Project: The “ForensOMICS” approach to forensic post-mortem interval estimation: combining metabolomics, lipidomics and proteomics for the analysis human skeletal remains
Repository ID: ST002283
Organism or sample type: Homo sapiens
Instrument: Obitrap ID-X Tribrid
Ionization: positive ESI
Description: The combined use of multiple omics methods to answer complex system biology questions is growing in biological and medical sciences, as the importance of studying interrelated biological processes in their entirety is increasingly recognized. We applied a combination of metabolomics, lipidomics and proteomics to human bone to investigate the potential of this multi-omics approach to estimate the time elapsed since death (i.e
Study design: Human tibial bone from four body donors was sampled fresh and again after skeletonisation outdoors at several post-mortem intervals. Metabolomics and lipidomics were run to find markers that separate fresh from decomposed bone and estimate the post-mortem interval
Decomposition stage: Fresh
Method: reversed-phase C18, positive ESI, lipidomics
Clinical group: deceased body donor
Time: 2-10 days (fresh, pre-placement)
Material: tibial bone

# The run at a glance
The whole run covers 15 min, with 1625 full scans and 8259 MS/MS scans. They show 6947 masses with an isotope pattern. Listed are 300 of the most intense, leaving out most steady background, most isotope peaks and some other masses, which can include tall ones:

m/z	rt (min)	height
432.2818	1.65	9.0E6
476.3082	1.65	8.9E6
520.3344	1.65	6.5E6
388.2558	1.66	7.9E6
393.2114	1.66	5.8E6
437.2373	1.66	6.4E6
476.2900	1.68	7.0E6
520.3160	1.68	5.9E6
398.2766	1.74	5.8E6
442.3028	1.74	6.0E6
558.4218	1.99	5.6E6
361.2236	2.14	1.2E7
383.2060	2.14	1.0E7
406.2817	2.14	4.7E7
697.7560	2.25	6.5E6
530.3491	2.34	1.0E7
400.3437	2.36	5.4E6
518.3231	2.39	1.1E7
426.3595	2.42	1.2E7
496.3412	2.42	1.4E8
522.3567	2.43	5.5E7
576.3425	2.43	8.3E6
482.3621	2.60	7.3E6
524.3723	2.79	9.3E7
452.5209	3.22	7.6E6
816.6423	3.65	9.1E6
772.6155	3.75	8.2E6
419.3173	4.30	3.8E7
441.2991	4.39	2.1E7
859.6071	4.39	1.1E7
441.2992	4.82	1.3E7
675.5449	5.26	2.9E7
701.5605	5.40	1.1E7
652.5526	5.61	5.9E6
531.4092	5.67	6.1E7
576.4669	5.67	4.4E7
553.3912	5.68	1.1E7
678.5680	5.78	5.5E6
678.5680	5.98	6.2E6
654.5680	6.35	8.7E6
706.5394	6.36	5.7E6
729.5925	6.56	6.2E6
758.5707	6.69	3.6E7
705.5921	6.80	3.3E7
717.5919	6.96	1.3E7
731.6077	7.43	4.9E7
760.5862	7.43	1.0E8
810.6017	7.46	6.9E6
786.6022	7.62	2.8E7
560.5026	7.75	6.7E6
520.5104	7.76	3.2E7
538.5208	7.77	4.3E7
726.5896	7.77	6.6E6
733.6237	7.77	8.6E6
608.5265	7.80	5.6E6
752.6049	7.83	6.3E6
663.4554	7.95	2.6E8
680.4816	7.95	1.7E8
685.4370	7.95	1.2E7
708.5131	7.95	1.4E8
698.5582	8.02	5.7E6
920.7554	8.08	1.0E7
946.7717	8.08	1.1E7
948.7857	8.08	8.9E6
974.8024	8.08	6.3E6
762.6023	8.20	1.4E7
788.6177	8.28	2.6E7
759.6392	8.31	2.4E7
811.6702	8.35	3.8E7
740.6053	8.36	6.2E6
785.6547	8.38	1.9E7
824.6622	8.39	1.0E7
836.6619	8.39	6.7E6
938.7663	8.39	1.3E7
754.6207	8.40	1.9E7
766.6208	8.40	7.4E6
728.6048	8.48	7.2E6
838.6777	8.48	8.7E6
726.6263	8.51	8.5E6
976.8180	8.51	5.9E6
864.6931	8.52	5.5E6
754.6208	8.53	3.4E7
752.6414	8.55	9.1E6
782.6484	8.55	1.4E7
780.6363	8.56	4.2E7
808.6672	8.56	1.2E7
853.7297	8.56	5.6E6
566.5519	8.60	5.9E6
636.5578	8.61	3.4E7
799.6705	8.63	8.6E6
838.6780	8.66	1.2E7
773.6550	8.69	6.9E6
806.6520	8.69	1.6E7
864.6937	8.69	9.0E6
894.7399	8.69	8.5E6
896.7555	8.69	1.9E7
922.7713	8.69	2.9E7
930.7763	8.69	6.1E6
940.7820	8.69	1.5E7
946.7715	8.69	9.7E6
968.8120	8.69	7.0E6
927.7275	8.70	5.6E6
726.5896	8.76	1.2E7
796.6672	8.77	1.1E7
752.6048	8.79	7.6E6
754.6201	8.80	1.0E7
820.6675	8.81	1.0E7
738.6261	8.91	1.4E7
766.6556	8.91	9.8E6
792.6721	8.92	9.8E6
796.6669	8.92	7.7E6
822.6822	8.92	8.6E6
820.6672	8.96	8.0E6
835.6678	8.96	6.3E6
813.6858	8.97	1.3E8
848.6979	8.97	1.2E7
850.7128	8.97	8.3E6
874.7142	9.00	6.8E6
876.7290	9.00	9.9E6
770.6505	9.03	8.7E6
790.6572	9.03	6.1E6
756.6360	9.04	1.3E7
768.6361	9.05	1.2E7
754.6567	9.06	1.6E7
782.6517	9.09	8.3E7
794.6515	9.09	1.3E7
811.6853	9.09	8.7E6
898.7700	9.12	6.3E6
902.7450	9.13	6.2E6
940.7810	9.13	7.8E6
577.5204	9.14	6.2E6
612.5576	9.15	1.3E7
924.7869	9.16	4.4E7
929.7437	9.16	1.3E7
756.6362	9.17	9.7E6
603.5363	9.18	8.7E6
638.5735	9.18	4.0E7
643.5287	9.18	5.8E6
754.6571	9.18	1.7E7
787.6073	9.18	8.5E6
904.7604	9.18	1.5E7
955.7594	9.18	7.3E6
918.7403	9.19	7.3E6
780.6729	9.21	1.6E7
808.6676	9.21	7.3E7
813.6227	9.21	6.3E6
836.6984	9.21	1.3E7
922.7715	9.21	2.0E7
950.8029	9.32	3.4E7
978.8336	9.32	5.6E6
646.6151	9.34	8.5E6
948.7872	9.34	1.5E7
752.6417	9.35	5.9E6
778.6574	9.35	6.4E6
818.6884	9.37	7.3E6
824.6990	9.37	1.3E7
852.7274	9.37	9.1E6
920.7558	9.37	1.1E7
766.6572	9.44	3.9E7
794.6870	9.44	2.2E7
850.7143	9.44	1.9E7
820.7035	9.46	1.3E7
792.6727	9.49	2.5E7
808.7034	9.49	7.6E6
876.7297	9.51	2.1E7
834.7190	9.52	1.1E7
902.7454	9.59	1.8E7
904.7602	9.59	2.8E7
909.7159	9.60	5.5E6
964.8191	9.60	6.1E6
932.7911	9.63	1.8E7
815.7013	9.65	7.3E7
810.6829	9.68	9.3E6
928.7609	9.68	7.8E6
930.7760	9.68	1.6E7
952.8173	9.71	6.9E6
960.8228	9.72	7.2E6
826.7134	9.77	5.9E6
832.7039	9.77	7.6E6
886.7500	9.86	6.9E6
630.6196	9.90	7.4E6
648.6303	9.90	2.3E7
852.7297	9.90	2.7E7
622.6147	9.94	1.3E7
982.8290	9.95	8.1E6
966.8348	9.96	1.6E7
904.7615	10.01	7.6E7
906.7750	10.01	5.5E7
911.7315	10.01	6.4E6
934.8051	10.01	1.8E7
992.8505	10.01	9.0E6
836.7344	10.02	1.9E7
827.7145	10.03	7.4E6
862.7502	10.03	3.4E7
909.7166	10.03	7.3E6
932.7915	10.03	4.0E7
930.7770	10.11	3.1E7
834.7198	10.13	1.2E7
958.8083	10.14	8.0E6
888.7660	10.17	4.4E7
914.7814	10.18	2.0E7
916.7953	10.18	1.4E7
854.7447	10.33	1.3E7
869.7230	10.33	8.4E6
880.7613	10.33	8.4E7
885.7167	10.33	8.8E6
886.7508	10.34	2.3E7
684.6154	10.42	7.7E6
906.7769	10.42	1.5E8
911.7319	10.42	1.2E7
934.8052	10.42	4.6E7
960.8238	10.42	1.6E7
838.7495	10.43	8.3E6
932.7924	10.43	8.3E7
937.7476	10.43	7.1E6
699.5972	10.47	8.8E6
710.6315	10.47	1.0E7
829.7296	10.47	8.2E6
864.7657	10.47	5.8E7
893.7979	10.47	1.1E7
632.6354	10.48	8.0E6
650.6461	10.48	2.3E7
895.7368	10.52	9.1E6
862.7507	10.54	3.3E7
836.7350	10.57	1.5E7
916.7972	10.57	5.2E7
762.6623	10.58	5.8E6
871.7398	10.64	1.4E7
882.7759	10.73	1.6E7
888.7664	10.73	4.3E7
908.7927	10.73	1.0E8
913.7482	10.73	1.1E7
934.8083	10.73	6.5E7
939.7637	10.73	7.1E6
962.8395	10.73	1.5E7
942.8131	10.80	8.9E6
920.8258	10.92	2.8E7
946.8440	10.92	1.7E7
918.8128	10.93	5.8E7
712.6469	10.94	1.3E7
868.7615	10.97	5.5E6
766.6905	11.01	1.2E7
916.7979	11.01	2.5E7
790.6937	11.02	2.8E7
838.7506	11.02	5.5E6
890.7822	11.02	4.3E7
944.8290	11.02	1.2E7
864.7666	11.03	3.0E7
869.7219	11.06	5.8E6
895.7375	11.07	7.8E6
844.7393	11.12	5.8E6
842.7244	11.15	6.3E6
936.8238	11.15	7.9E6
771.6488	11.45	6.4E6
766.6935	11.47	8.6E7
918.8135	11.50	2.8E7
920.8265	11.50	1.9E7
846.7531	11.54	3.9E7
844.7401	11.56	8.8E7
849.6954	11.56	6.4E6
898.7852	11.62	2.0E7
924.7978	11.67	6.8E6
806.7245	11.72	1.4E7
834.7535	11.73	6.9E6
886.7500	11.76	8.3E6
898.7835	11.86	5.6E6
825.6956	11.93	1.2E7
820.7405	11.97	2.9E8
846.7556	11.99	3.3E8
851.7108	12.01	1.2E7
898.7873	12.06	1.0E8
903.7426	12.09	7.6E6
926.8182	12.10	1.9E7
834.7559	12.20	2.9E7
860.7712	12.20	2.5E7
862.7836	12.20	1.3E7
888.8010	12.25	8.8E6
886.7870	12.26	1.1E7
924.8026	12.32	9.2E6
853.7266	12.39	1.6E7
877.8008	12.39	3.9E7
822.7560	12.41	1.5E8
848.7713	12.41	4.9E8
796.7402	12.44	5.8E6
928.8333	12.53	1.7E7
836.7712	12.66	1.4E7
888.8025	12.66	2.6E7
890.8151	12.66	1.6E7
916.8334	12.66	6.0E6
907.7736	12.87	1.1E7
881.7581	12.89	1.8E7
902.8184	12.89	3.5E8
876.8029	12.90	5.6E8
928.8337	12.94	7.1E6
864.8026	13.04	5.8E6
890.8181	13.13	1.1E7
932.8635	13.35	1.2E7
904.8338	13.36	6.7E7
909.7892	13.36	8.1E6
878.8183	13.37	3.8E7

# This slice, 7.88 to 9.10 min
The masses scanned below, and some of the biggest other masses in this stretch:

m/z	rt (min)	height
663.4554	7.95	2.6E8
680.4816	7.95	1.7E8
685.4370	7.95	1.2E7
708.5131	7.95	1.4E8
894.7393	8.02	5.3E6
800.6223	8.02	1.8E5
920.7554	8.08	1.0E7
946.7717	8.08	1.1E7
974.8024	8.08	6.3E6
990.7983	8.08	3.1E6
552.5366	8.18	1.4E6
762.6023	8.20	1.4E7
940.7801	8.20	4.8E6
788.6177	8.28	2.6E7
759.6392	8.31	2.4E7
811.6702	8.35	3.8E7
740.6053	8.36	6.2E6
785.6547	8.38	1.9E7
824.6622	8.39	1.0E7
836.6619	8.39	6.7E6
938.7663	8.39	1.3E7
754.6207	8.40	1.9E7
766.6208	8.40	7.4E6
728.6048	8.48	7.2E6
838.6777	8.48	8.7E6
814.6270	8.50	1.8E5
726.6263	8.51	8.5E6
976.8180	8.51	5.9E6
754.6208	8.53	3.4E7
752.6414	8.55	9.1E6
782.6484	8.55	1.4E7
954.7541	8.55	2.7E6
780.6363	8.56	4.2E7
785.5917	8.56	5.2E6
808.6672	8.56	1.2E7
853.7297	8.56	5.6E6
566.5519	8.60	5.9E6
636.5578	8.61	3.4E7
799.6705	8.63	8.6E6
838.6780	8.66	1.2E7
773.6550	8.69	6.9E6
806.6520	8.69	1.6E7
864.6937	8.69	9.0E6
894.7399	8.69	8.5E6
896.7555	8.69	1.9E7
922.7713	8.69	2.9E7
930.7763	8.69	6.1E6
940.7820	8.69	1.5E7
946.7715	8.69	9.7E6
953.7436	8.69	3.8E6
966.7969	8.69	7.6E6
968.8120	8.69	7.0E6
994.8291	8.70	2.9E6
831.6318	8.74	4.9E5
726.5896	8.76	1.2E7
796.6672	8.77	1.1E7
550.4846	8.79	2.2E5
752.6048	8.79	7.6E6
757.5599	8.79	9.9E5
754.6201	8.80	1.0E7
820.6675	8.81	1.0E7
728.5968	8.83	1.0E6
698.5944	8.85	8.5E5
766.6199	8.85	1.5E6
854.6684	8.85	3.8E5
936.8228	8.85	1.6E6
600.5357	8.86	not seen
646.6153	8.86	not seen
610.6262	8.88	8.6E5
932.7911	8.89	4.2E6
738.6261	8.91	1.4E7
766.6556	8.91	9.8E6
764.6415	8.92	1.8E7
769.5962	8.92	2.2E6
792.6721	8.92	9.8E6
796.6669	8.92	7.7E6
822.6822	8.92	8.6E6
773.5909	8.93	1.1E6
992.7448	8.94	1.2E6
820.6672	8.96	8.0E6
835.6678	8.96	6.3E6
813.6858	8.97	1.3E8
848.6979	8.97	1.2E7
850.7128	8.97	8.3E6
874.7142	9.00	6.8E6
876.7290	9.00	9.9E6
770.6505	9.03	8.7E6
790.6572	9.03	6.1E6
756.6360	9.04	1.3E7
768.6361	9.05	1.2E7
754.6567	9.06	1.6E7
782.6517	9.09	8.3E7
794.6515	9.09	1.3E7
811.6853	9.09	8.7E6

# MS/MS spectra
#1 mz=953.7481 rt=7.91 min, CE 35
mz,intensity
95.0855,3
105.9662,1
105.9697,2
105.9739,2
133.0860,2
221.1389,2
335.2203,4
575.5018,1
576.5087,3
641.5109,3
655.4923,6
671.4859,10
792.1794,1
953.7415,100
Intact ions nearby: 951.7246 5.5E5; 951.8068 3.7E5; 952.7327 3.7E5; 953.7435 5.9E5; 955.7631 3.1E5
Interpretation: Low-mass fragments fit 95.0855 C7H11+.

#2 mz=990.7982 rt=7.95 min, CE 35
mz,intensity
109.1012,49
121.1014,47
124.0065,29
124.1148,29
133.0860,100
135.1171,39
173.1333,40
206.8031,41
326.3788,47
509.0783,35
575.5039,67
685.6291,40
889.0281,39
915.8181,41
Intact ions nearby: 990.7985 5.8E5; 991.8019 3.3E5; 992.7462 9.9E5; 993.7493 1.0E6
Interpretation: Low-mass fragments fit 173.1333 C13H17+, 135.1171 C10H15+, 121.1014 C9H13+, 109.1012 C8H13+.

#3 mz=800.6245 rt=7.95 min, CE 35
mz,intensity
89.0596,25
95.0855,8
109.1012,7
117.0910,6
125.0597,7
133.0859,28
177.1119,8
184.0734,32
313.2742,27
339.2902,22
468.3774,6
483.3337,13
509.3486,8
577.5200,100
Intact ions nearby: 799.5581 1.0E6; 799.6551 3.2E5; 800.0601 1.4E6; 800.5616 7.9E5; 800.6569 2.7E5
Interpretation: Low-mass fragments fit 125.0597 C7H9O2+, 117.0910 C6H13O2+, 109.1012 C8H13+, 95.0855 C7H11+, 89.0596 C4H9O2+. Commonly read as 89.0596 (polyethylene glycol unit), though other structures fit.

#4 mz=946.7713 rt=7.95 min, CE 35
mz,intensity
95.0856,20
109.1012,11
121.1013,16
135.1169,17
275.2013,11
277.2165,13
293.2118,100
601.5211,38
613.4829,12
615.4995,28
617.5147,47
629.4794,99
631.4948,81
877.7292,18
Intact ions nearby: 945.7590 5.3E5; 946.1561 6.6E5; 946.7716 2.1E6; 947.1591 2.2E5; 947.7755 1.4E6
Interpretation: Ion formula probably C57H104NO9+.
Peak formulas, by exact mass:
  631.4948 = C39H67O6+
  629.4794 = C39H65O6+
  617.5147 = C39H69O5+
  615.4995 = C39H67O5+
  613.4829 = C39H65O5+
  601.5211 = C39H69O4+
  293.2118 = C18H29O3+
  277.2165 = C18H29O2+
  275.2013 = C18H27O2+
  135.1169 = C10H15+
  121.1013 = C9H13+
  109.1012 = C8H13+
  95.0856 = C7H11+

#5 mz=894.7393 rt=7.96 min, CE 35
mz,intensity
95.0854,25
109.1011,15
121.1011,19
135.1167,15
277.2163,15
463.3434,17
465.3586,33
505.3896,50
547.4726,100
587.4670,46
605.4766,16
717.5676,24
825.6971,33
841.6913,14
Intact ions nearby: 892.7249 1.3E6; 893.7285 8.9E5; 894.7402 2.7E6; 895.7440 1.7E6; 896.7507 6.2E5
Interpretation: Low-mass fragments fit 135.1167 C10H15+, 121.1011 C9H13+, 109.1011 C8H13+, 95.0854 C7H11+.

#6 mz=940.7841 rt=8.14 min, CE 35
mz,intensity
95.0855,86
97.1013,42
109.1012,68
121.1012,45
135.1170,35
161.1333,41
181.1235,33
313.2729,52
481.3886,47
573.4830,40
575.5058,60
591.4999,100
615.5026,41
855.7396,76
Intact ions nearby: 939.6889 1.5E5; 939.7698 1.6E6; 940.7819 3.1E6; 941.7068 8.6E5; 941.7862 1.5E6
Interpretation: Low-mass fragments fit 161.1333 C12H17+, 135.1170 C10H15+, 121.1012 C9H13+, 109.1012 C8H13+, 97.1013 C7H13+, 95.0855 C7H11+.

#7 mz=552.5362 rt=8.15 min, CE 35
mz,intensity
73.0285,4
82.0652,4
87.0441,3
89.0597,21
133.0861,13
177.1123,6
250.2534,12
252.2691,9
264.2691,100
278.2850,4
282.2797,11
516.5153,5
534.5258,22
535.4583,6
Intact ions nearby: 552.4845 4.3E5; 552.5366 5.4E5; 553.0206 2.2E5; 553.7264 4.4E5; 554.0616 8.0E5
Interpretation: Likely formula C35H69NO3 ([M+H]+, ion C35H70NO3+). Confidence 0.99. Likely class: Sphingolipids.
Peak formulas, by exact mass:
  534.5258 = C35H68NO2+
  516.5153 = C35H66NO+
  282.2797 = C18H36NO+
  264.2691 = C18H34N+
  252.2691 = C17H34N+
  250.2534 = C17H32N+
  73.0285 = C3H5O2+

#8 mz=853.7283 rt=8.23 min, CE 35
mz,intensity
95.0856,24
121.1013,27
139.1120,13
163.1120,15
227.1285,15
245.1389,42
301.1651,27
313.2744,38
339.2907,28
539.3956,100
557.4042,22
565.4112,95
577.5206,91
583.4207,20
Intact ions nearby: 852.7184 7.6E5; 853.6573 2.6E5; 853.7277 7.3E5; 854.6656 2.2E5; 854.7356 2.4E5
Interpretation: Ion formula probably C53H98NaO6+. This spectrum alone may not be enough to confirm it. Confidence 0.52.
Peak formulas, by exact mass:
  577.5206 = C37H69O4+
  339.2907 = C21H39O3+
  313.2744 = C19H37O3+
  301.1651 = C15H25O6+
  245.1389 = C12H21O5+
  227.1285 = C12H19O4+
  163.1120 = C11H15O+
  139.1120 = C9H15O+
  121.1013 = C9H13+
  95.0856 = C7H11+

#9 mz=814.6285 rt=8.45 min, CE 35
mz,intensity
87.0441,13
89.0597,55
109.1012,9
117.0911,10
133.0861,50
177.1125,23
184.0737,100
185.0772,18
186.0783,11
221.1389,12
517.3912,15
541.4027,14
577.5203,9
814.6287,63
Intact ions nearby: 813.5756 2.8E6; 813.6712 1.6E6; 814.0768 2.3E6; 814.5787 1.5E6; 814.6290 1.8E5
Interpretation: Likely formula C46H88NO8P ([M+H]+, ion C46H89NO8P+). Confidence 0.80. Likely class: Glycerophospholipids. The spectrum may be mixed.
Peak formulas, by exact mass:
  814.6287 = C46H89NO8P+ (precursor)
  577.5203 = C37H69O4+
  541.4027 = C31H58O5P+
  184.0737 = C5H15NO4P+
  117.0911 = C6H13O2+
  109.1012 = C8H13+
  87.0441 = C4H7O2+

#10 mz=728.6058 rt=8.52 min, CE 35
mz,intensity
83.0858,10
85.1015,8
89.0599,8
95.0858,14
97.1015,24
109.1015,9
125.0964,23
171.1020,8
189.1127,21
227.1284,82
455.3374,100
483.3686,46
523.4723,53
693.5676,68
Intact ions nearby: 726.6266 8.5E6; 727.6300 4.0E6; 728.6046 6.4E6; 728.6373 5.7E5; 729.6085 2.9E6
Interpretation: Ion formula probably C42H82NO8+.
Peak formulas, by exact mass:
  693.5676 = C42H77O7+
  523.4723 = C33H63O4+
  483.3686 = C28H51O6+
  455.3374 = C26H47O6+
  227.1284 = C12H19O4+
  189.1127 = C9H17O4+
  171.1020 = C9H15O3+
  125.0964 = C8H13O+
  109.1015 = C8H13+
  97.1015 = C7H13+
  95.0858 = C7H11+
  85.1015 = C6H13+
  83.0858 = C6H11+

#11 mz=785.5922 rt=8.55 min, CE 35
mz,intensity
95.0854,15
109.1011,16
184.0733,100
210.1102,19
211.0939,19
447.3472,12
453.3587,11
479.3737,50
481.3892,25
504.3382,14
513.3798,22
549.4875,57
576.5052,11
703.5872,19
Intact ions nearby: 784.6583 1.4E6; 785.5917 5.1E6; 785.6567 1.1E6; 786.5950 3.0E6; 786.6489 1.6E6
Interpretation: Low-mass fragments fit 109.1011 C8H13+, 95.0854 C7H11+.

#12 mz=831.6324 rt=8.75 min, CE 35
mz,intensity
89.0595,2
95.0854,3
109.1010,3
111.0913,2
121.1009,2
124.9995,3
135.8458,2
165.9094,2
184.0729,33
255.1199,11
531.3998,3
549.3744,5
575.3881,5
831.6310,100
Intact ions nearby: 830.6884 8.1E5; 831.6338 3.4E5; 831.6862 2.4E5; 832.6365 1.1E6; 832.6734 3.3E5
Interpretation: Low-mass fragments fit 121.1009 C9H13+, 111.0913 C6H11N2+, 109.1010 C8H13+, 95.0854 C7H11+, 89.0595 C4H9O2+.

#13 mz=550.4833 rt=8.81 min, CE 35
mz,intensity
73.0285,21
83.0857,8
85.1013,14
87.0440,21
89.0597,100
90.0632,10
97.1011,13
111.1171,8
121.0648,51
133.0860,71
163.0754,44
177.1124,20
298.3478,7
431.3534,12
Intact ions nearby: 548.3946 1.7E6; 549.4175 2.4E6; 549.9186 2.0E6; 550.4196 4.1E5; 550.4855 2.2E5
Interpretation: Likely formula C34H60O4 ([M+NH4]+, ion C34H64NO4+). Confidence 0.76. The spectrum may be mixed.
Peak formulas, by exact mass:
  298.3478 = C20H44N+
  163.0754 = C10H11O2+
  121.0648 = C8H9O+
  111.1171 = C8H15+
  97.1011 = C7H13+
  87.0440 = C4H7O2+
  85.1013 = C6H13+
  83.0857 = C6H11+
  73.0285 = C3H5O2+

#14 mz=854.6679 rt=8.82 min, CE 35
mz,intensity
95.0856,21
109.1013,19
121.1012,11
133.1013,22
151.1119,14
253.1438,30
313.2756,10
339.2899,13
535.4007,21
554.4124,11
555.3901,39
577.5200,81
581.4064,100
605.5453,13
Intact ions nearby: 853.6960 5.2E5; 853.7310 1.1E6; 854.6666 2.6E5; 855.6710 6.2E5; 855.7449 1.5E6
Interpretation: Low-mass fragments fit 151.1119 C10H15O+, 121.1012 C9H13+, 109.1013 C8H13+, 95.0856 C7H11+. The spectrum may be mixed.

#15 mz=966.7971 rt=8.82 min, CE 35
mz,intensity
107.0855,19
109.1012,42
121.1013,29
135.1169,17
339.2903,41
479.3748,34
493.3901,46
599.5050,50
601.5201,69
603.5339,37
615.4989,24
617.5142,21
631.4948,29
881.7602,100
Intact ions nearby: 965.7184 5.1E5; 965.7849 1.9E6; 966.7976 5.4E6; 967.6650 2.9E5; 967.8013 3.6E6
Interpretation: Ion formula probably C57H108NO10+. Another ion of the same compound would help confirm this. Confidence 0.74.
Peak formulas, by exact mass:
  617.5142 = C39H69O5+
  603.5339 = C39H71O4+
  601.5201 = C39H69O4+
  493.3901 = C30H53O5+
  479.3748 = C29H51O5+
  339.2903 = C21H39O3+
  135.1169 = C10H15+
  121.1013 = C9H13+
  109.1012 = C8H13+
  107.0855 = C8H11+

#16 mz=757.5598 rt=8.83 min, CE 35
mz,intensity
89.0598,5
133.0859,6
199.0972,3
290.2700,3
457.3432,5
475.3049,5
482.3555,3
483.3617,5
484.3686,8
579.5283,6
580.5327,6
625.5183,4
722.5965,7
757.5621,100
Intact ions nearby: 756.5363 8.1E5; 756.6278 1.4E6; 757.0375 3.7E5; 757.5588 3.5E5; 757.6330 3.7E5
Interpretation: Ion formula probably C44H78NaO8+. A better scan would help confirm this. The spectrum may be mixed.

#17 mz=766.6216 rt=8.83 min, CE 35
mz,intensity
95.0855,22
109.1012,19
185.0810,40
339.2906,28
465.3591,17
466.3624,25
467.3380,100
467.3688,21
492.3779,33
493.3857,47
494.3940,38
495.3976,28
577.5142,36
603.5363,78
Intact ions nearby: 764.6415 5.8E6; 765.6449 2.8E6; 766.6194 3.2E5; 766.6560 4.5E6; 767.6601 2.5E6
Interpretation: Ion formula probably C45H84NO8+. The spectrum may be mixed.
Peak formulas, by exact mass:
  603.5363 = C39H71O4+
  467.3380 = C27H47O6+
  465.3591 = C28H49O5+
  339.2906 = C21H39O3+
  185.0810 = C9H13O4+
  109.1012 = C8H13+
  95.0855 = C7H11+

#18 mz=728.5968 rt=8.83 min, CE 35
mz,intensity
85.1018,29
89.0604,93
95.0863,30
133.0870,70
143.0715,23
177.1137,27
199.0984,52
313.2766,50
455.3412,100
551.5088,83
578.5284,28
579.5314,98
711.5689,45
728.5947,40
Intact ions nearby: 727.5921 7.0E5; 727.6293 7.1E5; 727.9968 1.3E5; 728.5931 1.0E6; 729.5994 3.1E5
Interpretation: Ion formula probably C42H80NO8+. What was isolated is the M+2 isotope of that ion.

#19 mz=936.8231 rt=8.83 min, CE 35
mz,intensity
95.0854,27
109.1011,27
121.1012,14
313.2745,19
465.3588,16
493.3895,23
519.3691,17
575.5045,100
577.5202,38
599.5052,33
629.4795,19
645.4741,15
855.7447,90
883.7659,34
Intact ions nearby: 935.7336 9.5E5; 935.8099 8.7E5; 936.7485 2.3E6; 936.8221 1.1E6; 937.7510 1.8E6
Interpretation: Likely formula C57H106O8 ([M+NH4]+, ion C57H110NO8+). Confidence 0.77. The spectrum may be mixed.
Peak formulas, by exact mass:
  855.7447 = C55H99O6+
  577.5202 = C37H69O4+
  575.5045 = C37H67O4+
  493.3895 = C30H53O5+
  465.3588 = C28H49O5+
  313.2745 = C19H37O3+
  121.1012 = C9H13+
  109.1011 = C8H13+
  95.0854 = C7H11+

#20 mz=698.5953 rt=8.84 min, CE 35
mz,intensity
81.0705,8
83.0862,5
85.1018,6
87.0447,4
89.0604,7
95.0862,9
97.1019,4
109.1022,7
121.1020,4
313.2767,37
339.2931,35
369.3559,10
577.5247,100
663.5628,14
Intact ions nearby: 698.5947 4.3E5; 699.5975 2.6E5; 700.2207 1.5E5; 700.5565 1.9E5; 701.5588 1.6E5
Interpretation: Ion formula probably C41H80NO7+.

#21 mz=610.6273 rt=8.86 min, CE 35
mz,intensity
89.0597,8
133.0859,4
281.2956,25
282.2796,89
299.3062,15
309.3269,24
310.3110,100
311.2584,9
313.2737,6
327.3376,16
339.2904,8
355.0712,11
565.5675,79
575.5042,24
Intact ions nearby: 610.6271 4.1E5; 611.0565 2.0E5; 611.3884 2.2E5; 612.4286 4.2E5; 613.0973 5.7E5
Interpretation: Neutral losses: C2H7N to 565.5675. Low-mass fragments fit 89.0597 C4H9O2+.

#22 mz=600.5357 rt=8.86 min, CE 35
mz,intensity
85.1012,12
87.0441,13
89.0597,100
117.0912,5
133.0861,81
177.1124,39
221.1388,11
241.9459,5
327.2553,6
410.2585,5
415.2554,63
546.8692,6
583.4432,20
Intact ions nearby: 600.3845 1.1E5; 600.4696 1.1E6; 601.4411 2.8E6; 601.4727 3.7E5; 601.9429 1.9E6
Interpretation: Low-mass fragments fit 117.0912 C6H13O2+, 89.0597 C4H9O2+, 87.0441 C4H7O2+, 85.1012 C6H13+. Commonly read as 89.0597 (polyethylene glycol unit), though other structures fit.

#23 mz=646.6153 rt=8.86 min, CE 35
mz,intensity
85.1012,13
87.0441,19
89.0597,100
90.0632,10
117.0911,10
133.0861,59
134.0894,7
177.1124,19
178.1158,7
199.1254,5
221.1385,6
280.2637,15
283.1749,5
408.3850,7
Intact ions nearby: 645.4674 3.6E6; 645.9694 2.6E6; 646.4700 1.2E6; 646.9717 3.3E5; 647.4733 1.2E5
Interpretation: Ion formula probably C42H80NO3+. Confidence 0.54.
Peak formulas, by exact mass:
  408.3850 = C26H50NO2+
  280.2637 = C18H34NO+
  117.0911 = C6H13O2+
  87.0441 = C4H7O2+
  85.1012 = C6H13+

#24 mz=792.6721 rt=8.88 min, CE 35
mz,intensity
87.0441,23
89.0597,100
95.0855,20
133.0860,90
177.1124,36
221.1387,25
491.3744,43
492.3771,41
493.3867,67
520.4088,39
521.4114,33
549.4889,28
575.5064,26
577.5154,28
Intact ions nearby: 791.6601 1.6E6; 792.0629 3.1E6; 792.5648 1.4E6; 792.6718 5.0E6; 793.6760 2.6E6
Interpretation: Ion formula probably C48H90NO7+. Another ion of the same compound would help confirm this. Confidence 0.52.
Peak formulas, by exact mass:
  549.4889 = C35H65O4+
  491.3744 = C30H51O5+
  95.0855 = C7H11+
  87.0441 = C4H7O2+

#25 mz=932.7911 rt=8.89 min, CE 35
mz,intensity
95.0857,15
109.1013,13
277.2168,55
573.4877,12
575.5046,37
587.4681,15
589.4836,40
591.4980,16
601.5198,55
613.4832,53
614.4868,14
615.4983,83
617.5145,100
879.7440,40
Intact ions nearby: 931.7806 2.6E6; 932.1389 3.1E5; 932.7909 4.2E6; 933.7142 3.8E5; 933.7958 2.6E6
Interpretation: Likely formula C57H102O8 ([M+NH4]+, ion C57H106NO8+). Confidence 0.85.
Peak formulas, by exact mass:
  879.7440 = C57H99O6+
  617.5145 = C39H69O5+
  615.4983 = C39H67O5+
  601.5198 = C39H69O4+
  591.4980 = C37H67O5+
  589.4836 = C37H65O5+
  587.4681 = C37H63O5+
  575.5046 = C37H67O4+
  573.4877 = C37H65O4+
  277.2168 = C18H29O2+
  109.1013 = C8H13+
  95.0857 = C7H11+

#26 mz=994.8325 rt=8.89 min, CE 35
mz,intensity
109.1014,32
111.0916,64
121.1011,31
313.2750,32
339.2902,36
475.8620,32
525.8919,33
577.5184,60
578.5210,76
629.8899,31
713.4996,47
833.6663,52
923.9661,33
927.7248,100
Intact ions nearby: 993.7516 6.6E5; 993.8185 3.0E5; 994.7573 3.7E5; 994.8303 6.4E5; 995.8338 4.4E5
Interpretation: Low-mass fragments fit 121.1011 C9H13+, 111.0916 C6H11N2+, 109.1014 C8H13+.

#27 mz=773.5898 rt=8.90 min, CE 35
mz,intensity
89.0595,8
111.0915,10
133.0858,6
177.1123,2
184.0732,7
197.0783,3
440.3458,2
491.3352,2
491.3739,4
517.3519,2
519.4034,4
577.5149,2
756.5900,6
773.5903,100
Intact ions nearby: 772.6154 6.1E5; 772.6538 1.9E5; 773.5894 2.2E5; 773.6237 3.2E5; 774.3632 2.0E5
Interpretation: Low-mass fragments fit 111.0915 C6H11N2+, 89.0595 C4H9O2+. Commonly read as 89.0595 (polyethylene glycol unit), though other structures fit. The spectrum may be mixed.

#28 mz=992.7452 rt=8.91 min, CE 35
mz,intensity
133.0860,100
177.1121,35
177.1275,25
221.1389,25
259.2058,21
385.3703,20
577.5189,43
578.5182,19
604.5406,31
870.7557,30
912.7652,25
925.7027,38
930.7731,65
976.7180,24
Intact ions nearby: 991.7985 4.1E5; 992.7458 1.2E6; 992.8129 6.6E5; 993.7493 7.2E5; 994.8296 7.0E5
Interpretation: No confident match or formula.

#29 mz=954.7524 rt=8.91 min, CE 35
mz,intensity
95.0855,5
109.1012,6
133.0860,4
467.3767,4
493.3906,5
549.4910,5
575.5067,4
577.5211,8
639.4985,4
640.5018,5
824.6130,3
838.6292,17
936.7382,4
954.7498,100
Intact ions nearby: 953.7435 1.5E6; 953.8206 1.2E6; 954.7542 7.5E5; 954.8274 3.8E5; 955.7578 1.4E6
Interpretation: Neutral losses: H2O to 936.7382. Low-mass fragments fit 109.1012 C8H13+, 95.0855 C7H11+.

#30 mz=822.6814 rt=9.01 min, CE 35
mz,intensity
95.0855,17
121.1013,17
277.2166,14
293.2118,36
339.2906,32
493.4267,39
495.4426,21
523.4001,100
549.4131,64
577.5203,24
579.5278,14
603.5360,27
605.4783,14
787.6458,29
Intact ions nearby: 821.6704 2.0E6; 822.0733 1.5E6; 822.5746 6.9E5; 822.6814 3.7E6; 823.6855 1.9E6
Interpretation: Ion formula probably C49H92NO8+.
Peak formulas, by exact mass:
  787.6458 = C49H87O7+
  605.4783 = C37H65O6+
  603.5360 = C39H71O4+
  577.5203 = C37H69O4+
  549.4131 = C33H57O6+
  523.4001 = C31H55O6+
  495.4426 = C31H59O4+
  493.4267 = C31H57O4+
  339.2906 = C21H39O3+
  293.2118 = C18H29O3+
  277.2166 = C18H29O2+
  121.1013 = C9H13+
  95.0855 = C7H11+

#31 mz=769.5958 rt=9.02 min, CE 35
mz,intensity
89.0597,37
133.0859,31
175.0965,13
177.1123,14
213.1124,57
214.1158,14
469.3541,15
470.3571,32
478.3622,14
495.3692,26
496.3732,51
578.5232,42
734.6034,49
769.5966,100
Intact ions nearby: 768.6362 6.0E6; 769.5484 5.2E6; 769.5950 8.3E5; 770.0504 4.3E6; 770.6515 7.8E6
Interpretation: Ion formula probably C46H82NaO7+. The spectrum may be mixed.
Peak formulas, by exact mass:
  769.5966 = C46H82NaO7+ (precursor)
  495.3692 = C29H51O6+
  469.3541 = C27H49O6+
  213.1124 = C11H17O4+
  175.0965 = C8H15O4+

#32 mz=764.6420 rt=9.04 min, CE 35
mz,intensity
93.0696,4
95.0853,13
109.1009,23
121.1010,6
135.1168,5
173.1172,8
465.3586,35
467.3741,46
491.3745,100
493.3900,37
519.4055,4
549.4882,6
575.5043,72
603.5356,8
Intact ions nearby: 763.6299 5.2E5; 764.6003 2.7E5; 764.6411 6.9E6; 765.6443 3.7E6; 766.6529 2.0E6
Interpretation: Likely formula C46H82O7 ([M+NH4]+, ion C46H86NO7+). Confidence 0.95. Likely class: Glycerolipids.
Peak formulas, by exact mass:
  603.5356 = C39H71O4+
  575.5043 = C37H67O4+
  549.4882 = C35H65O4+
  493.3900 = C30H53O5+
  491.3745 = C30H51O5+
  467.3741 = C28H51O5+
  465.3586 = C28H49O5+
  173.1172 = C9H17O3+
  135.1168 = C10H15+
  121.1010 = C9H13+
  109.1009 = C8H13+
  95.0853 = C7H11+
  93.0696 = C7H9+

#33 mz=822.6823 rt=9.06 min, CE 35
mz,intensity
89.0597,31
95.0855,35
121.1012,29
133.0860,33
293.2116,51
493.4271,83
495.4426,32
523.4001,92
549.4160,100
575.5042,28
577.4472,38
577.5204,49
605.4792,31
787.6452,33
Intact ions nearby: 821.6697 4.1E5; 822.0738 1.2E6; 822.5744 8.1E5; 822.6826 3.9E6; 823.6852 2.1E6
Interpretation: Ion formula probably C49H92NO8+.
Peak formulas, by exact mass:
  787.6452 = C49H87O7+
  605.4792 = C37H65O6+
  577.5204 = C37H69O4+
  577.4472 = C35H61O6+
  575.5042 = C37H67O4+
  549.4160 = C33H57O6+
  523.4001 = C31H55O6+
  495.4426 = C31H59O4+
  493.4271 = C31H57O4+
  293.2116 = C18H29O3+
  121.1012 = C9H13+
  95.0855 = C7H11+

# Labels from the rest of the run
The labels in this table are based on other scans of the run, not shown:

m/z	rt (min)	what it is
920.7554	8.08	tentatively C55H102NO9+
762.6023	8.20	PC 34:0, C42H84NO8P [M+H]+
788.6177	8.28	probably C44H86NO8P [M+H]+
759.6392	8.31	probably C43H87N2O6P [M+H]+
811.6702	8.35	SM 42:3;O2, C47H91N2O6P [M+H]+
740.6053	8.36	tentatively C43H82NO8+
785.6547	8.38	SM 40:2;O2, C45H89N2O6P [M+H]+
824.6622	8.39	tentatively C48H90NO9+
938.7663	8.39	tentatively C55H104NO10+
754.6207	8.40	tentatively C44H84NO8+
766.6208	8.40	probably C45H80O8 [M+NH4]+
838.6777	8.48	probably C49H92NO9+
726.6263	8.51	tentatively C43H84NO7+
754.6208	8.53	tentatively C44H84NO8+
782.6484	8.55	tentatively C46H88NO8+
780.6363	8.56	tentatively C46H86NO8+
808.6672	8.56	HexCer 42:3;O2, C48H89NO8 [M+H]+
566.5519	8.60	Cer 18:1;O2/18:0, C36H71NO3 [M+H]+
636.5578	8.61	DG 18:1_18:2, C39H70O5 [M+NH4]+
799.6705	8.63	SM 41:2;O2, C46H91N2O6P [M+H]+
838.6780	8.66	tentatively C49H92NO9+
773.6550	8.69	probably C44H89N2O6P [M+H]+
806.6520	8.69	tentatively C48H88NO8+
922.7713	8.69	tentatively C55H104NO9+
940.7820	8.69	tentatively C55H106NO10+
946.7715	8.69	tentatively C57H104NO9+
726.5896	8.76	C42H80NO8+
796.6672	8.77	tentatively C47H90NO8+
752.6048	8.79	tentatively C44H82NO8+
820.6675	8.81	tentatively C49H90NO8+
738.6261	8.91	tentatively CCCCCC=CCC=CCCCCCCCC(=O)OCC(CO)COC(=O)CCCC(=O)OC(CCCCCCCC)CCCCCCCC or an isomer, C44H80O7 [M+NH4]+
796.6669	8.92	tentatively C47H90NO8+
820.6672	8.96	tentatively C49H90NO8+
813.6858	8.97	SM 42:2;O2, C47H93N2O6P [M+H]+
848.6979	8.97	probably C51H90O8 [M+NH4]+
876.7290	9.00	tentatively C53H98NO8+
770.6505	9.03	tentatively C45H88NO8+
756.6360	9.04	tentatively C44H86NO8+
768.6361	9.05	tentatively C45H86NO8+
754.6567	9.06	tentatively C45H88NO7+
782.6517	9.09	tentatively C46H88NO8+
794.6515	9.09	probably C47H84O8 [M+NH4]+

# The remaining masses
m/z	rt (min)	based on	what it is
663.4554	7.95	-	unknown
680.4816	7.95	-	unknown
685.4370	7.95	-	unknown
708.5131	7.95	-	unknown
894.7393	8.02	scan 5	unknown
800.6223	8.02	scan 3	unknown
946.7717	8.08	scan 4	tentatively C57H104NO9+
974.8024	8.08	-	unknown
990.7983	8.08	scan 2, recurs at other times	unknown (perhaps background, or a peak's tail)
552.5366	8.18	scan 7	probably C35H69NO3 [M+H]+
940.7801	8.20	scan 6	unknown
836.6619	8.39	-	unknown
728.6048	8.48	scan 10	tentatively C42H82NO8+
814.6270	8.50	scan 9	probably C46H88NO8P [M+H]+ (the spectrum may be mixed)
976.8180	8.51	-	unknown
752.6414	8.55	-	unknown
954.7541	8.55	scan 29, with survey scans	probably an isotope peak of 953.7436
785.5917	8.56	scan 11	unknown
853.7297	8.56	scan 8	tentatively C53H98NaO6+
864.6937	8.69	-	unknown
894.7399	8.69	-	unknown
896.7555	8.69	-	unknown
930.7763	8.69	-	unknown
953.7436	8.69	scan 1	unknown
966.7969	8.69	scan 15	tentatively C57H108NO10+
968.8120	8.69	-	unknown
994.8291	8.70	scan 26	unknown
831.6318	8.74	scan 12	unknown
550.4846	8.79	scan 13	probably C34H60O4 [M+NH4]+ (the spectrum may be mixed)
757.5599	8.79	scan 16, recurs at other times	tentatively C44H78NaO8+ (the spectrum may be mixed) (perhaps background, or a peak's tail)
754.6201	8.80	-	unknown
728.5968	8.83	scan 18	perhaps an isotope peak of C42H80NO8+
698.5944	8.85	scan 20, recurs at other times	tentatively C41H80NO7+ (perhaps background, or a peak's tail)
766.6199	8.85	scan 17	tentatively C45H84NO8+ (the spectrum may be mixed)
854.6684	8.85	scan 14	unknown
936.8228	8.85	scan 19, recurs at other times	probably C57H106O8 [M+NH4]+ (the spectrum may be mixed) (perhaps background, or a peak's tail)
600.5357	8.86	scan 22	unknown
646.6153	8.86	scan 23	tentatively C42H80NO3+ (not in the survey scan, so doubtful)
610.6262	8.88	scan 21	unknown
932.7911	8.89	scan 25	probably C57H102O8 [M+NH4]+
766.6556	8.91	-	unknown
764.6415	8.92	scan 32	probably C46H82O7 [M+NH4]+
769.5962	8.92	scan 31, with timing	probably [M+Na]+ of the molecule that gives 764.6415 (C46H82O7)
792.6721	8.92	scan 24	tentatively C48H90NO7+
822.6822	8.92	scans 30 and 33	tentatively C49H92NO8+
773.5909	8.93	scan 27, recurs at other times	unknown (perhaps background, or a peak's tail)
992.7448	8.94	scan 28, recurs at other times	unknown (perhaps background, or a peak's tail)
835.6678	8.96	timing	probably [M+Na]+ of the molecule that gives 813.6858 (SM 42:2;O2)
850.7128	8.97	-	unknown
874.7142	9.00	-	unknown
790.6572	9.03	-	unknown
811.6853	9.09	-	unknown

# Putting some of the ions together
- At 8.92 min, 2 masses probably come from one molecule, C46H82O7: 764.6415 [M+NH4]+ and 769.5962 [M+Na]+.
- At 8.97 min, 2 masses probably come from one molecule, SM 42:2;O2 (C47H93N2O6P): 813.6858 [M+H]+ and 835.6678 [M+Na]+.